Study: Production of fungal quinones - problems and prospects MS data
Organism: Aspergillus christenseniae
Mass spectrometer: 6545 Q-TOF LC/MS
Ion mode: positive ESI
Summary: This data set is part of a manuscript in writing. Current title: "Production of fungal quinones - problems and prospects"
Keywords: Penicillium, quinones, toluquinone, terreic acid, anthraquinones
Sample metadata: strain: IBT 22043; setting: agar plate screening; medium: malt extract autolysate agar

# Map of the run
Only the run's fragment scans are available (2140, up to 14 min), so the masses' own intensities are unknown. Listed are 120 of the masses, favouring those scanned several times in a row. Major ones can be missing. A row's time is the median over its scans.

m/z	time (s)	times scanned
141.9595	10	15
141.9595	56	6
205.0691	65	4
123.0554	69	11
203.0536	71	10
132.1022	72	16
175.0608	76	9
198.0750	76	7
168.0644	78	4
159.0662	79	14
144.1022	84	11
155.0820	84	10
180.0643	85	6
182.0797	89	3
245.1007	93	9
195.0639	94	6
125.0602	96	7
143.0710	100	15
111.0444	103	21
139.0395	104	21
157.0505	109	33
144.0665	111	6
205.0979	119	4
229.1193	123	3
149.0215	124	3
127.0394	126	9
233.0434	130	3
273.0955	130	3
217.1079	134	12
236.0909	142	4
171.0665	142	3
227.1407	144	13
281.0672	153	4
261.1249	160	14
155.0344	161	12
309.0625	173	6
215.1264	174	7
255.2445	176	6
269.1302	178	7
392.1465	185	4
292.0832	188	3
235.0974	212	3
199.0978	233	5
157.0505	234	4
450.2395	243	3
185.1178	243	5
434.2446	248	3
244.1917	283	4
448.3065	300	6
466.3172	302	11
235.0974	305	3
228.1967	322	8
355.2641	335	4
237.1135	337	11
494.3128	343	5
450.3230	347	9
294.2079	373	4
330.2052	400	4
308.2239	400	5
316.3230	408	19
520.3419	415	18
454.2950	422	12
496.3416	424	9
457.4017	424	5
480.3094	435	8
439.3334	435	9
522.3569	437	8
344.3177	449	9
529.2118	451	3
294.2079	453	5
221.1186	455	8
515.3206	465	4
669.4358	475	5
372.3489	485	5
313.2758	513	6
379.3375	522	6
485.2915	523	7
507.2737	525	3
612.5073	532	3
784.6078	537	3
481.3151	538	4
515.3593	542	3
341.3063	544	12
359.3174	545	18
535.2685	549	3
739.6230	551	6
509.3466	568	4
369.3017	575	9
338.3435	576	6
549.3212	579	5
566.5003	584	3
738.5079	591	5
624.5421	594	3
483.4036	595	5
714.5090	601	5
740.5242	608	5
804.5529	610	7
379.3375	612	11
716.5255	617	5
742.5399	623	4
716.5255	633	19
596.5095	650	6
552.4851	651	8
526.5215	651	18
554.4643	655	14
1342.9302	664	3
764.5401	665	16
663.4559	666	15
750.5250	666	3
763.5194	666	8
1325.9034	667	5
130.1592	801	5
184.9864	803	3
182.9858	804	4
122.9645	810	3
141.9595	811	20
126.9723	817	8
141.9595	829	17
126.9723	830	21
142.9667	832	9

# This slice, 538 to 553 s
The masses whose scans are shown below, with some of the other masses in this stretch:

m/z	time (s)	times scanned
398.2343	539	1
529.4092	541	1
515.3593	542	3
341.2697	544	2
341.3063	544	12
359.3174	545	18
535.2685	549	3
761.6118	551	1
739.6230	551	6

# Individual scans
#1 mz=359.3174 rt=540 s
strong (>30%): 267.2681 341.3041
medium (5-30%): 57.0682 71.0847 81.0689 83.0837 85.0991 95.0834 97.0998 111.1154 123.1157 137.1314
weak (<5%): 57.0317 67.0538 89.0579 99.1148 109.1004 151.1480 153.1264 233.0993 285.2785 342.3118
Probably MG 18:0, C21H42O4, as [M+H]+.
Assigned peaks: 71.0847 C5H11+; 81.0689 C6H9+; 97.0998 C7H13+; 109.1004 C8H13+; 111.1154 C8H15+; 123.1157 C9H15+; 137.1314 C10H17+; 151.1480 C11H19+; 341.3041 C21H41O3+

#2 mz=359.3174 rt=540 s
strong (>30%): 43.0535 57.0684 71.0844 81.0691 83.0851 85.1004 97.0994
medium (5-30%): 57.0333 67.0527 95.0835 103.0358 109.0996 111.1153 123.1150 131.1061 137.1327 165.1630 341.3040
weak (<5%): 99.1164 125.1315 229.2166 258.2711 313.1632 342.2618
[M+H]+ of MG 18:0, C21H42O4; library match, given at the level the spectrum supports. Branching and the place of the chain on the backbone are not determined. Compound class: monoacylglycerol.
Assigned peaks: 57.0333 C3H5O+; 71.0844 C5H11+; 81.0691 C6H9+; 83.0851 C6H11+; 85.1004 C6H13+; 99.1164 C7H15+; 109.0996 C8H13+; 111.1153 C8H15+; 341.3040 C21H41O3+

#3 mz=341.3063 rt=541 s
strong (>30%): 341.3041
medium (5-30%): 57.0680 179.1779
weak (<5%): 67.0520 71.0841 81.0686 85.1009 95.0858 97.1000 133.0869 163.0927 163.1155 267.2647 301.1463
Elutes with scan 1, and the two masses fit one molecule, C21H42O4, as [M+H]+ there and [M+H-H2O]+ here. That would make the ion C21H41O3+.

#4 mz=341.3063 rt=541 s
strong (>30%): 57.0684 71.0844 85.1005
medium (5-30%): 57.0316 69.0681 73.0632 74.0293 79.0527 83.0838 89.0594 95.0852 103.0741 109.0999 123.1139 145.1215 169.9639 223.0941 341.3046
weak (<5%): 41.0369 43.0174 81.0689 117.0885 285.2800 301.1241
Elutes with scan 1, and the two masses fit one molecule, C21H42O4, as [M+H]+ there and [M+H-H2O]+ here. The ion is then C21H41O3+.
Assigned peaks: 71.0844 C5H11+; 81.0689 C6H9+; 85.1005 C6H13+; 95.0852 C7H11+; 103.0741 C5H11O2+; 109.0999 C8H13+; 145.1215 C8H17O2+; 341.3046 precursor

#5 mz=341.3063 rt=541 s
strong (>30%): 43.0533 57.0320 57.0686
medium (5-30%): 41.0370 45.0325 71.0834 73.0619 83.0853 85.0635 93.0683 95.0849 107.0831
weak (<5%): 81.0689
Comes out with scan 1, and the two masses fit one molecule, C21H42O4, as [M+H]+ there and [M+H-H2O]+ here. That would make the ion C21H41O3+.
Assigned peaks: 43.0533 C3H7+; 45.0325 C2H5O+; 57.0686 C4H9+; 83.0853 C6H11+; 85.0635 C5H9O+; 93.0683 C7H9+; 95.0849 C7H11+

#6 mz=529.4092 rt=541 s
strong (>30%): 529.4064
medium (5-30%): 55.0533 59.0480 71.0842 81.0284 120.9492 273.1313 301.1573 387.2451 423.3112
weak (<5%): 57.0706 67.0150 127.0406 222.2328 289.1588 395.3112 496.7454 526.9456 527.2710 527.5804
Fragments with one fitting formula: 71.0842 C5H11+, 59.0480 C3H7O+, 55.0533 C4H7+.

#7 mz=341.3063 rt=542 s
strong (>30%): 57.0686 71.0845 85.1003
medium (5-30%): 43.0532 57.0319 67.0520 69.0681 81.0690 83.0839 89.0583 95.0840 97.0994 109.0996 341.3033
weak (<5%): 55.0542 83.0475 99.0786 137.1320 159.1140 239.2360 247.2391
Comes out with scan 1, and the two masses fit one molecule, C21H42O4, as [M+H]+ there and [M+H-H2O]+ here. That would make the ion C21H41O3+.
Assigned peaks: 43.0532 C3H7+; 55.0542 C4H7+; 57.0686 C4H9+; 71.0845 C5H11+; 81.0690 C6H9+; 85.1003 C6H13+; 95.0840 C7H11+; 109.0996 C8H13+; 239.2360 C16H31O+; 341.3033 precursor

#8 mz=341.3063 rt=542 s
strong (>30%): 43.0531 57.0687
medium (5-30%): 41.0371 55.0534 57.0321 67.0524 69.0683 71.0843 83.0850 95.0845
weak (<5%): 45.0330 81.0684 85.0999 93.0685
Comes out with scan 1, and together they fit one molecule, C21H42O4, as [M+H]+ there and [M+H-H2O]+ here. So this ion is probably C21H41O3+.
Assigned peaks: 43.0531 C3H7+; 55.0534 C4H7+; 57.0687 C4H9+; 71.0843 C5H11+; 81.0684 C6H9+; 83.0850 C6H11+; 95.0845 C7H11+

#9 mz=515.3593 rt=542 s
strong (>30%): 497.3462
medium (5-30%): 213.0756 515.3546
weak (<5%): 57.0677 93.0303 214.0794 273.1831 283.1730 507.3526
Ranked ion formulas (unconfirmed): C28H51O8+ 0.95. The first would be C28H50O8 as [M+H]+. Under C28H51O8+: peaks explained: 497.3462 C28H49O7+, 213.0756 C10H13O5+.

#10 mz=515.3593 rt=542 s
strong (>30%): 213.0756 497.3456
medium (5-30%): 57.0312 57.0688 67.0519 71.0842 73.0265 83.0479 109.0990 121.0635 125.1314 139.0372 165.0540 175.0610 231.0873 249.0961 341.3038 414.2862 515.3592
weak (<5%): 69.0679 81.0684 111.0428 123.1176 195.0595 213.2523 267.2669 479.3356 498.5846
Fragments with one fitting formula: 125.1314 C9H17+, 57.0688 C4H9+. Ranked ion formulas (unconfirmed): C29H47N4O4+ 0.10.

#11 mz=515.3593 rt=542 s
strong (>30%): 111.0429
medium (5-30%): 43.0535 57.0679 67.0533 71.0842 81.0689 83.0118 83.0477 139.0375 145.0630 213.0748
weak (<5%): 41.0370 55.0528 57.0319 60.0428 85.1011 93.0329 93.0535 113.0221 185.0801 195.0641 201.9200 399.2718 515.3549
Tentative composition C28H51O8+.
Assigned peaks: 43.0535 C3H7+; 67.0533 C5H7+; 71.0842 C5H11+; 81.0689 C6H9+; 83.0118 C4H3O2+; 83.0477 C5H7O+; 111.0429 C6H7O2+; 113.0221 C5H5O3+; 139.0375 C7H7O3+; 145.0630 C10H9O+; 185.0801 C9H13O4+; 195.0641 C10H11O4+; 213.0748 C10H13O5+; 515.3549 precursor

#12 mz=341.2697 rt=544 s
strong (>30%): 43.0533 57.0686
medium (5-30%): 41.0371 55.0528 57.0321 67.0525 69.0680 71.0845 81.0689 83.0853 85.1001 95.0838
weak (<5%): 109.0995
Tentative composition C20H37O4+. This scan alone may not settle the call.
Assigned peaks: 43.0533 C3H7+; 57.0686 C4H9+; 71.0845 C5H11+; 81.0689 C6H9+; 83.0853 C6H11+; 85.1001 C6H13+

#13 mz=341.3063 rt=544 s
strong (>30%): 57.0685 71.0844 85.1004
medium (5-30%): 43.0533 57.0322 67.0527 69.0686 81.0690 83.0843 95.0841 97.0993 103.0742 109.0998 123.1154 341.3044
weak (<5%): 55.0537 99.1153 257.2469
Comes out with scan 1, and the two masses fit one molecule, C21H42O4, as [M+H]+ there and [M+H-H2O]+ here. The ion is then C21H41O3+.
Assigned peaks: 43.0533 C3H7+; 57.0322 C3H5O+; 69.0686 C5H9+; 71.0844 C5H11+; 81.0690 C6H9+; 83.0843 C6H11+; 85.1004 C6H13+; 95.0841 C7H11+; 103.0742 C5H11O2+; 109.0998 C8H13+; 123.1154 C9H15+; 341.3044 precursor

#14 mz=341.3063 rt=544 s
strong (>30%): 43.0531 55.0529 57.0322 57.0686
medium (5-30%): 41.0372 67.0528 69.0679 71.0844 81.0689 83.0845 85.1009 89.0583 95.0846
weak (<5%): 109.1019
Comes out with scan 1, and together they fit one molecule, C21H42O4, as [M+H]+ there and [M+H-H2O]+ here. So this ion is probably C21H41O3+.
Assigned peaks: 43.0531 C3H7+; 55.0529 C4H7+; 57.0322 C3H5O+; 57.0686 C4H9+; 71.0844 C5H11+; 81.0689 C6H9+; 83.0845 C6H11+; 85.1009 C6H13+; 95.0846 C7H11+

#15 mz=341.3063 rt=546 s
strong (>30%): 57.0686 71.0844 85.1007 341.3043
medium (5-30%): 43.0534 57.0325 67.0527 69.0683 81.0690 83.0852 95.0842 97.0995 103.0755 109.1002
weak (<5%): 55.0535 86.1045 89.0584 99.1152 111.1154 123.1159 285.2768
Appears at about the same time as scan 1, and the two masses fit one molecule, C21H42O4, as [M+H]+ there and [M+H-H2O]+ here. Probably MG 18:0, C21H42O4, as [M+H-H2O]+.
Assigned peaks: 43.0534 C3H7+; 55.0535 C4H7+; 57.0325 C3H5O+; 57.0686 C4H9+; 71.0844 C5H11+; 81.0690 C6H9+; 83.0852 C6H11+; 85.1007 C6H13+; 95.0842 C7H11+; 103.0755 C5H11O2+; 109.1002 C8H13+; 285.2768 C18H37O2+; 341.3043 precursor

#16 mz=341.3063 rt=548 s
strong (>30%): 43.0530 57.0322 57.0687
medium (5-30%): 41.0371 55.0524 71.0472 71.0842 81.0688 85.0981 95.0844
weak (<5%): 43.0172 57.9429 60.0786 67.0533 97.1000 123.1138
Comes out with scan 1, and together they fit one molecule, C21H42O4, as [M+H]+ there and [M+H-H2O]+ here. The ion is then C21H41O3+.
Assigned peaks: 43.0530 C3H7+; 57.0322 C3H5O+; 57.0687 C4H9+; 67.0533 C5H7+; 71.0842 C5H11+; 81.0688 C6H9+; 95.0844 C7H11+

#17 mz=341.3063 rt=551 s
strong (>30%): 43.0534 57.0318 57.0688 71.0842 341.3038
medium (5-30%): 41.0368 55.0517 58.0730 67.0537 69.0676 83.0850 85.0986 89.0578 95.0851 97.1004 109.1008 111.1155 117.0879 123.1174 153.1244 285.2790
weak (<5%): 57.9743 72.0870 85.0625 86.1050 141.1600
Elutes with scan 1, and the two masses fit one molecule, C21H42O4, as [M+H]+ there and [M+H-H2O]+ here. That would make the ion C21H41O3+.
Candidates for C21H40O3 [M+H]+, with the chance of each: Glycidyl stearate, CCCCCCCCCCCCCCCCCC(=O)OCC1CO1 33%; oxiran-2-ylmethyl 16-methylheptadecanoate, CC(C)CCCCCCCCCCCCCCC(=O)OCC1CO1 4%; oxiran-2-ylmethyl 2-octyldecanoate, CCCCCCCCC(CCCCCCCC)C(=O)OCC1CO1 4%; none of these 59%
Assigned peaks: 43.0534 C3H7+; 57.0688 C4H9+; 67.0537 C5H7+; 71.0842 C5H11+; 83.0850 C6H11+; 95.0851 C7H11+; 97.1004 C7H13+; 109.1008 C8H13+; 111.1155 C8H15+; 341.3038 precursor

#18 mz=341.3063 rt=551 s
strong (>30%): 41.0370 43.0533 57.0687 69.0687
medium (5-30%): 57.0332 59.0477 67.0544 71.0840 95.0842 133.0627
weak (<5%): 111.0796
Appears at about the same time as scan 1, and together they fit one molecule, C21H42O4, as [M+H]+ there and [M+H-H2O]+ here. The ion is then C21H41O3+.
Assigned peaks: 43.0533 C3H7+; 57.0332 C3H5O+; 57.0687 C4H9+; 67.0544 C5H7+; 69.0687 C5H9+; 95.0842 C7H11+

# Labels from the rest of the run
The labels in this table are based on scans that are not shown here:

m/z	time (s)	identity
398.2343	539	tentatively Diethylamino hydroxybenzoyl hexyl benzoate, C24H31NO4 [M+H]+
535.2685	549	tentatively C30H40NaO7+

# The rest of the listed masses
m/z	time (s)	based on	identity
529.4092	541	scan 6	not assigned
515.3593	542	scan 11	tentatively C28H51O8+
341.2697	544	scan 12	tentatively C20H37O4+
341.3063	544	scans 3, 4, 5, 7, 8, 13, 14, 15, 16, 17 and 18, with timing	probably [M+H-H2O]+ of the molecule that gives 359.3174 (likely MG 18:0)
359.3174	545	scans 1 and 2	likely MG 18:0, C21H42O4 [M+H]+
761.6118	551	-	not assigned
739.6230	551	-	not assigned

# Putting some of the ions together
- At 545 s, 2 masses probably come from one molecule, likely MG 18:0 (C21H42O4): 359.3174 [M+H]+ and 341.3063 [M+H-H2O]+.